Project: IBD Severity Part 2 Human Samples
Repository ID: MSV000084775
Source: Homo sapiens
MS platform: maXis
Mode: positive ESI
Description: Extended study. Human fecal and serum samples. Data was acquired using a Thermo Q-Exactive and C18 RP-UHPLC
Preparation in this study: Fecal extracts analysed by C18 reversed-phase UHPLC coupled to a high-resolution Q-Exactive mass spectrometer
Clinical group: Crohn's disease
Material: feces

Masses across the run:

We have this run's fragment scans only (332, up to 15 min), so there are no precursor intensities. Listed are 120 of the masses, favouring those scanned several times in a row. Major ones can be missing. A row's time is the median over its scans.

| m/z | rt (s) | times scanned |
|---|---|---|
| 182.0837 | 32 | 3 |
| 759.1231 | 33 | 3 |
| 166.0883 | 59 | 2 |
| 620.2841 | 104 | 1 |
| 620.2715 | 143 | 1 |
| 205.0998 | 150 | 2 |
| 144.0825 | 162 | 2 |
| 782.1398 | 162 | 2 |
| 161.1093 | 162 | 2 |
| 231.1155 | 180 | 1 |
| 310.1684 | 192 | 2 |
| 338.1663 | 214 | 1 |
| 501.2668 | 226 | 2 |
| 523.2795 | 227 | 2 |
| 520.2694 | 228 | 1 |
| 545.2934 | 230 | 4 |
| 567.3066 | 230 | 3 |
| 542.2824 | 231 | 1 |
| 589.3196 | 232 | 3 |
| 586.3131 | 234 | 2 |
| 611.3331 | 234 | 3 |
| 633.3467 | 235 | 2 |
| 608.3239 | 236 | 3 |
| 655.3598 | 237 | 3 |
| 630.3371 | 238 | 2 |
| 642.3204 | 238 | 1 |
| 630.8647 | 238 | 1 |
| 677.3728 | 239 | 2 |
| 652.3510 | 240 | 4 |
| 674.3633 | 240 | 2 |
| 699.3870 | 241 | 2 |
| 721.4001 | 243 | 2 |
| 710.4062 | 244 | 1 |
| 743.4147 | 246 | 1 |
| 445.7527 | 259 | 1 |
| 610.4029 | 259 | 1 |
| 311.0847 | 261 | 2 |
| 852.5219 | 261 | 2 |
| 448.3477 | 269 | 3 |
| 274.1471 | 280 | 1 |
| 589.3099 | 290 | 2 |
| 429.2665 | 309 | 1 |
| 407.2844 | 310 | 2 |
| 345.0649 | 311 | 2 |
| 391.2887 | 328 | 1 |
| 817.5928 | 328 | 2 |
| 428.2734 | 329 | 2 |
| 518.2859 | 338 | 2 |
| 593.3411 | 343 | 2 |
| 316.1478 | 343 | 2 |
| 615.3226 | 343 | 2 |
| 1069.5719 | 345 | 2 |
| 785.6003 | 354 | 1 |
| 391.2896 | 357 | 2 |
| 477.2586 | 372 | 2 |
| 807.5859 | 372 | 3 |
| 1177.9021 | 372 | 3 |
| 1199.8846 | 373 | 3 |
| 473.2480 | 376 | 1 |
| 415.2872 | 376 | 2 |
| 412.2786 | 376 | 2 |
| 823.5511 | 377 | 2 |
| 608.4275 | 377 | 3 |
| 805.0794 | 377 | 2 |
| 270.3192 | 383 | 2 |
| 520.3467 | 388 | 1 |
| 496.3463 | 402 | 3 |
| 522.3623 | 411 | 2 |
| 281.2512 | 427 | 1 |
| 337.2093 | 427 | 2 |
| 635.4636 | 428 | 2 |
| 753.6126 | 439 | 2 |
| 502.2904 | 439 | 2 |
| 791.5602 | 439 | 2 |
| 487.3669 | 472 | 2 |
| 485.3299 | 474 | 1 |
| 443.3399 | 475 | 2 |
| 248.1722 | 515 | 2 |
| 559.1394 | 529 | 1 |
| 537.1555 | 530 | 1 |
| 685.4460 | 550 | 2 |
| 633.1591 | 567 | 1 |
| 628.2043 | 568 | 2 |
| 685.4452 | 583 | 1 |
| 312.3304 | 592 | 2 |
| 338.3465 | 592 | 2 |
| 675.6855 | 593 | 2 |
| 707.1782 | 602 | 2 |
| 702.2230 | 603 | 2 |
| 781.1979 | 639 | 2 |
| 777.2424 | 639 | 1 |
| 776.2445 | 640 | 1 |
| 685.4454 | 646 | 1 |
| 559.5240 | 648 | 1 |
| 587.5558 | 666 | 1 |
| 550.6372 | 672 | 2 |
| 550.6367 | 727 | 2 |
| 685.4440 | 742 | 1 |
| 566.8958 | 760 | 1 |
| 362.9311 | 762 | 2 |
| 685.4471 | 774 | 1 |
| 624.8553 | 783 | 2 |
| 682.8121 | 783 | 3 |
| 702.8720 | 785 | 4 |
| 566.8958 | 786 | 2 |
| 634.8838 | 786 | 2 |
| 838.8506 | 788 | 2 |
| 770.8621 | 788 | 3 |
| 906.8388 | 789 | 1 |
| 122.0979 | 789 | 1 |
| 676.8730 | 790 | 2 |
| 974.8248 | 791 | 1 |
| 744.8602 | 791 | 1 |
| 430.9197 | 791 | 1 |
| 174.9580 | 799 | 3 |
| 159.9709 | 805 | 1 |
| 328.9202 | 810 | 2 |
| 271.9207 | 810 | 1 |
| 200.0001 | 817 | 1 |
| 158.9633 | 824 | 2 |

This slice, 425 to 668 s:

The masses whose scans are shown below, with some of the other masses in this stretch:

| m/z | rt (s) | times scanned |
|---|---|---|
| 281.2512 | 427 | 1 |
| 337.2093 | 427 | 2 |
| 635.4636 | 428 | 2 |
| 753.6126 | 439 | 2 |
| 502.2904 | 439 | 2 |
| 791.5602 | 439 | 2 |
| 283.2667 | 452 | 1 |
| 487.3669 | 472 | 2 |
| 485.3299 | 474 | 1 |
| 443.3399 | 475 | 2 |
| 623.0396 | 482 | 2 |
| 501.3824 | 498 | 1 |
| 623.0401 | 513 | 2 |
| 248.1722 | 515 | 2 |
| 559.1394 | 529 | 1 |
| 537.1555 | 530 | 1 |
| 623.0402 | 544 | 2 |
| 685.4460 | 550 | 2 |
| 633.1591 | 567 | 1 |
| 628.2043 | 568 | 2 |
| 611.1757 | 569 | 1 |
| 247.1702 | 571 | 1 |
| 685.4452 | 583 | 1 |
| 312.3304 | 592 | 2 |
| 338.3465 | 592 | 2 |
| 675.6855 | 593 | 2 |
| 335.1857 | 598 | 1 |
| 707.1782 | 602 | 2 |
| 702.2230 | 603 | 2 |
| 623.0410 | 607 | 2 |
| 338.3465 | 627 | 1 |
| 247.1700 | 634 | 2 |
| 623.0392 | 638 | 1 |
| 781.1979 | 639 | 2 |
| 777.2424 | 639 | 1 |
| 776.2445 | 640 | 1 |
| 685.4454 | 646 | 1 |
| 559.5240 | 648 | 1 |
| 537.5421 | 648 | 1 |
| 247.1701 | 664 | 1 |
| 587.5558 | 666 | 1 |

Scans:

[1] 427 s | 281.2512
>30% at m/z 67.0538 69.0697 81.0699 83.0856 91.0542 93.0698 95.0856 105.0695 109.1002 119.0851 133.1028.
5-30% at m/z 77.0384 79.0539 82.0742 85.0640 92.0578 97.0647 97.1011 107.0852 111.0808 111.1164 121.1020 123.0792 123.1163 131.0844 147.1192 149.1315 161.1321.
Best ion formula, uncertain: C18H33O2+. Estimated probability 0.80.
Fragment ions: 67.0538: C5H7+ | 69.0697: C5H9+ | 77.0384: C6H5+ | 79.0539: C6H7+ | 81.0699: C6H9+ | 83.0856: C6H11+ | 85.0640: C5H9O+ | 91.0542: C7H7+ | 93.0698: C7H9+ | 95.0856: C7H11+ | 97.0647: C6H9O+ | 97.1011: C7H13+ | 105.0695: C8H9+ | 107.0852: C8H11+ | 109.1002: C8H13+ | 111.0808: C7H11O+ | 111.1164: C8H15+ | 119.0851: C9H11+ | 121.1020: C9H13+ | 123.0792: C8H11O+ | 123.1163: C9H15+ | 131.0844: C10H11+ | 149.1315: C11H17+

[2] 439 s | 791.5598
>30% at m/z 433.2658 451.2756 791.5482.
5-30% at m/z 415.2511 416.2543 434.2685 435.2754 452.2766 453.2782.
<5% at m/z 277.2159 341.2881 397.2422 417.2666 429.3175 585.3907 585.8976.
Best ion formula, uncertain: C48H80KO6+. This ion alone may not settle the call. Estimated probability 0.87.
Fragment ions: 433.2658: C24H42KO4+ | 435.2754: C25H39O6+ | 451.2756: C24H44KO5+ | 791.5482: precursor

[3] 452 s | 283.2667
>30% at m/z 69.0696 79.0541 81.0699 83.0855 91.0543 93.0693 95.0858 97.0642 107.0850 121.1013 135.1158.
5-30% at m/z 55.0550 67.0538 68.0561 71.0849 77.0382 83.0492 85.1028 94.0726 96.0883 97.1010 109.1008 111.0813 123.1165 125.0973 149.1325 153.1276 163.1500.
Best ion formula, uncertain: C18H35O2+. This scan alone may not settle the call. Estimated probability 0.71.
Fragment ions: 55.0550: C4H7+ | 67.0538: C5H7+ | 69.0696: C5H9+ | 71.0849: C5H11+ | 77.0382: C6H5+ | 79.0541: C6H7+ | 81.0699: C6H9+ | 83.0492: C5H7O+ | 83.0855: C6H11+ | 91.0543: C7H7+ | 93.0693: C7H9+ | 95.0858: C7H11+ | 97.0642: C6H9O+ | 97.1010: C7H13+ | 107.0850: C8H11+ | 109.1008: C8H13+ | 111.0813: C7H11O+ | 121.1013: C9H13+ | 123.1165: C9H15+ | 125.0973: C8H13O+ | 135.1158: C10H15+ | 149.1325: C11H17+ | 153.1276: C10H17O+

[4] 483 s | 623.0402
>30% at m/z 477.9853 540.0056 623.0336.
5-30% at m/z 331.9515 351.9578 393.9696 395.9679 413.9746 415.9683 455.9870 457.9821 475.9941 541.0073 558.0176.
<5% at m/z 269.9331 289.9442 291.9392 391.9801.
Reads as inorganic or metal-containing ion. This scan alone may not settle the call. Estimated probability 0.75.

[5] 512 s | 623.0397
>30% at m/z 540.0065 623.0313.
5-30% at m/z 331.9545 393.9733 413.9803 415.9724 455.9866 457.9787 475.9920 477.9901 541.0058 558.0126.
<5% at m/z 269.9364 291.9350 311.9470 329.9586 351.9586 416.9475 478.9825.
Reads as inorganic or metal-containing ion. This scan alone may not settle the call. Estimated probability 0.77.

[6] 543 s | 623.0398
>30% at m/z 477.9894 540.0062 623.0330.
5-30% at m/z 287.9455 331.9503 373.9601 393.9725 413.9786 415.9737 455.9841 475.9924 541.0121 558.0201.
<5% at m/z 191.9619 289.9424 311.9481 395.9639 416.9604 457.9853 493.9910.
Reads as inorganic or metal-containing ion. This scan alone may not settle the call. Estimated probability 0.77.

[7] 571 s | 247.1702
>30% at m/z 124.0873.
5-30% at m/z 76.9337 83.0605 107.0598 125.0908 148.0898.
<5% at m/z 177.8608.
Best ion formula, uncertain: C12H19N6+. Estimated probability 0.74.
Fragment ions: 83.0605: C4H7N2+ | 107.0598: C6H7N2+ | 124.0873: C6H10N3+

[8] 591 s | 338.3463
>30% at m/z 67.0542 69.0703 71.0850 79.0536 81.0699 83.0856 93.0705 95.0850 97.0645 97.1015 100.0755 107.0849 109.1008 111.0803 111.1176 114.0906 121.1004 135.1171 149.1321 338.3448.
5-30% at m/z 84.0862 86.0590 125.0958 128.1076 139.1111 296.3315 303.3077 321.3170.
Best ion formula, uncertain: C22H44NO+. Estimated probability 0.79.
Fragment ions: 67.0542: C5H7+ | 69.0703: C5H9+ | 71.0850: C5H11+ | 79.0536: C6H7+ | 81.0699: C6H9+ | 83.0856: C6H11+ | 86.0590: C4H8NO+ | 93.0705: C7H9+ | 95.0850: C7H11+ | 97.0645: C6H9O+ | 97.1015: C7H13+ | 100.0755: C5H10NO+ | 107.0849: C8H11+ | 109.1008: C8H13+ | 111.0803: C7H11O+ | 111.1176: C8H15+ | 114.0906: C6H12NO+ | 121.1004: C9H13+ | 125.0958: C8H13O+ | 128.1076: C7H14NO+ | 135.1171: C10H15+ | 139.1111: C9H15O+ | 149.1321: C11H17+ | 296.3315: C20H42N+ | 321.3170: C22H41O+

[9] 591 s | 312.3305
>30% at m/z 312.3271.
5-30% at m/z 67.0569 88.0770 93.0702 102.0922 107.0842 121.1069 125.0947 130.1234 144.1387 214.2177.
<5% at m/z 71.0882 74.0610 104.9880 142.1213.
Best ion formula, uncertain: C20H42NO+. This scan alone may not settle the call. Estimated probability 0.50.
Fragment ions: 74.0610: C3H8NO+ | 88.0770: C4H10NO+ | 93.0702: C7H9+ | 102.0922: C5H12NO+ | 107.0842: C8H11+ | 125.0947: C8H13O+ | 130.1234: C7H16NO+ | 142.1213: C8H16NO+ | 144.1387: C8H18NO+ | 214.2177: C13H28NO+ | 312.3271: precursor

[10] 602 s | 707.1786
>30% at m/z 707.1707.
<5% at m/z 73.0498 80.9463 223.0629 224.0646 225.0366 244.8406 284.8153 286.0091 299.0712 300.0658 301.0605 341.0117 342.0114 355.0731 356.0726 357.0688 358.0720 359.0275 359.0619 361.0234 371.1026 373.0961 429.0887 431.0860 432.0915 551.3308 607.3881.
Best ion formula, uncertain: C30H36NaO18+. Estimated probability 0.52.
Fragment ions: 429.0887: C14H21O15+ | 707.1707: precursor

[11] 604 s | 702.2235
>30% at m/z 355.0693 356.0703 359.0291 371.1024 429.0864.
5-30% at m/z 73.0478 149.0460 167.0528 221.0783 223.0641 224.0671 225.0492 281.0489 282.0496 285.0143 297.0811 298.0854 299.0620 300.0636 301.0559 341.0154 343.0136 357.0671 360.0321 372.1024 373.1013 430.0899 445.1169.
Reads as siloxane background ion. Estimated probability 0.95.

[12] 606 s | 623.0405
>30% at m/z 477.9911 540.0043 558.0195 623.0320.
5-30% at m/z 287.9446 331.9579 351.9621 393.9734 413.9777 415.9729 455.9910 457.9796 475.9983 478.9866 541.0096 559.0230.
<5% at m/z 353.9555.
Reads as inorganic or metal-containing ion. This scan alone may not settle the call. Estimated probability 0.76.

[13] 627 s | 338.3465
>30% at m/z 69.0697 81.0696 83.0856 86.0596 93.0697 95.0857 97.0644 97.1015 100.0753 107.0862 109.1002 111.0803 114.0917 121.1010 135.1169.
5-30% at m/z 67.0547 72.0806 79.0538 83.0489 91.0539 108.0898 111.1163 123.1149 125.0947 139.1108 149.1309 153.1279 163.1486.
Best ion formula, uncertain: C22H44NO+. This scan alone may not settle the call. Estimated probability 0.72.
Fragment ions: 67.0547: C5H7+ | 69.0697: C5H9+ | 72.0806: C4H10N+ | 79.0538: C6H7+ | 81.0696: C6H9+ | 83.0489: C5H7O+ | 83.0856: C6H11+ | 86.0596: C4H8NO+ | 91.0539: C7H7+ | 93.0697: C7H9+ | 95.0857: C7H11+ | 97.0644: C6H9O+ | 97.1015: C7H13+ | 100.0753: C5H10NO+ | 107.0862: C8H11+ | 109.1002: C8H13+ | 111.0803: C7H11O+ | 111.1163: C8H15+ | 114.0917: C6H12NO+ | 121.1010: C9H13+ | 123.1149: C9H15+ | 125.0947: C8H13O+ | 135.1169: C10H15+ | 139.1108: C9H15O+ | 149.1309: C11H17+ | 153.1279: C10H17O+ | 163.1486: C12H19+

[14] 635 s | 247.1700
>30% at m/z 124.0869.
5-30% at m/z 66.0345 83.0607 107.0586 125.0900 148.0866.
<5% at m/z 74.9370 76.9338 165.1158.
Best ion formula, uncertain: C12H19N6+. Estimated probability 0.74.
Fragment ions: 66.0345: C4H4N+ | 83.0607: C4H7N2+ | 107.0586: C6H7N2+ | 124.0869: C6H10N3+ | 148.0866: C8H10N3+

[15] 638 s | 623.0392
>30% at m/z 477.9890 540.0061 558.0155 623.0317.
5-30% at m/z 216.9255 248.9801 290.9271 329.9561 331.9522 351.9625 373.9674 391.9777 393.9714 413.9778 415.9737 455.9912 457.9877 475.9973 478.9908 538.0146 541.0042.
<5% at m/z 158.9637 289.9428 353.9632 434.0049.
Reads as inorganic or metal-containing ion. This scan alone may not settle the call. Estimated probability 0.78.

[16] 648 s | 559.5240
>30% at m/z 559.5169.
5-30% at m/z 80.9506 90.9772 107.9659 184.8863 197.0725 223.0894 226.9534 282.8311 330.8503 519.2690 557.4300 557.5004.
Ion formula C34H68N2NaO2+; adduct and structure open. This ion alone may not settle the call.

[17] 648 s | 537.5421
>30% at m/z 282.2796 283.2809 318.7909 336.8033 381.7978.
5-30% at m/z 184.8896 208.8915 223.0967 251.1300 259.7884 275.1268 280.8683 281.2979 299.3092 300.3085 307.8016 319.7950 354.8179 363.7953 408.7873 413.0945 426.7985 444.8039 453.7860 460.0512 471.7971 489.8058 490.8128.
Reads as inorganic or metal-containing ion. Estimated probability 0.80.

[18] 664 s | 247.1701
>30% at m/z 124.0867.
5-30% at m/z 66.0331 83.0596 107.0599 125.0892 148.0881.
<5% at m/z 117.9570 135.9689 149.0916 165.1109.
Best ion formula, uncertain: C12H19N6+. Estimated probability 0.74.
Fragment ions: 66.0331: C4H4N+ | 83.0596: C4H7N2+ | 107.0599: C6H7N2+ | 124.0867: C6H10N3+

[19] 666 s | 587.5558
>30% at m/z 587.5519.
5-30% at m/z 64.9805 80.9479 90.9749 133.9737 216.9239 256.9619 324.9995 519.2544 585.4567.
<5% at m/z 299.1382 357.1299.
Reads as inorganic or metal-containing ion. This scan alone may not settle the call. Estimated probability 0.78.

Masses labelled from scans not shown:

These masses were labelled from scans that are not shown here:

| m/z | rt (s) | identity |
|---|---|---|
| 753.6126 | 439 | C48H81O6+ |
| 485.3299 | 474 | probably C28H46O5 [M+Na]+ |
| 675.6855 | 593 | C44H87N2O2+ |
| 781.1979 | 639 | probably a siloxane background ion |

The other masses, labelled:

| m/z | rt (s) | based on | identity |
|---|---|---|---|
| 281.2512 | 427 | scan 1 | tentatively C18H33O2+ |
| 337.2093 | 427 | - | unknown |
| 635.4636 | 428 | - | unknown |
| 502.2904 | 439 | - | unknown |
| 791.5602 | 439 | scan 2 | tentatively C48H80KO6+ |
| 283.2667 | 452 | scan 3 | tentatively C18H35O2+ |
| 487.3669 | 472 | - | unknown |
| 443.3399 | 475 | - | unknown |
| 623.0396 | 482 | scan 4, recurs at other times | probably an inorganic or metal-containing ion (perhaps background, or a peak's tail) |
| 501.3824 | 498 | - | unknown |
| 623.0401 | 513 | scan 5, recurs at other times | probably an inorganic or metal-containing ion (perhaps background, or a peak's tail) |
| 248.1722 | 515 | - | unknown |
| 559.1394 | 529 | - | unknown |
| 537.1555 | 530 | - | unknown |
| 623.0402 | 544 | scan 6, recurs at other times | probably an inorganic or metal-containing ion (perhaps background, or a peak's tail) |
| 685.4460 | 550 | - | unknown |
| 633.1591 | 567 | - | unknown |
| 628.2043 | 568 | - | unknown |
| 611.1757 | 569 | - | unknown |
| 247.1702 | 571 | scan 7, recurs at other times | tentatively C12H19N6+ (perhaps background, or a peak's tail) |
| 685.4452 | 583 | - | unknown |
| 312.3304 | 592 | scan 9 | tentatively C20H42NO+ |
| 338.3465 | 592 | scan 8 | tentatively C22H44NO+ |
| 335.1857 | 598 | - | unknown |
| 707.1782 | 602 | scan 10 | tentatively C30H36NaO18+ |
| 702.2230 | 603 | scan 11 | probably a siloxane background ion |
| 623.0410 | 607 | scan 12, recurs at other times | probably an inorganic or metal-containing ion (perhaps background, or a peak's tail) |
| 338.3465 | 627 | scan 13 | tentatively C22H44NO+ |
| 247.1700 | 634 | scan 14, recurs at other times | tentatively C12H19N6+ (perhaps background, or a peak's tail) |
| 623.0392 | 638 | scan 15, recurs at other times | probably an inorganic or metal-containing ion (perhaps background, or a peak's tail) |
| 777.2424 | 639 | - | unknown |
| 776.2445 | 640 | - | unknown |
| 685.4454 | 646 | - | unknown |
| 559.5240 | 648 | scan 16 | probably C34H68N2NaO2+ |
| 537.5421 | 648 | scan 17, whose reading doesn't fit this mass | unknown |
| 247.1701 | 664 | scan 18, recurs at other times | tentatively C12H19N6+ (perhaps background, or a peak's tail) |
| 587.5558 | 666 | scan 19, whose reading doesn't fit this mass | unknown |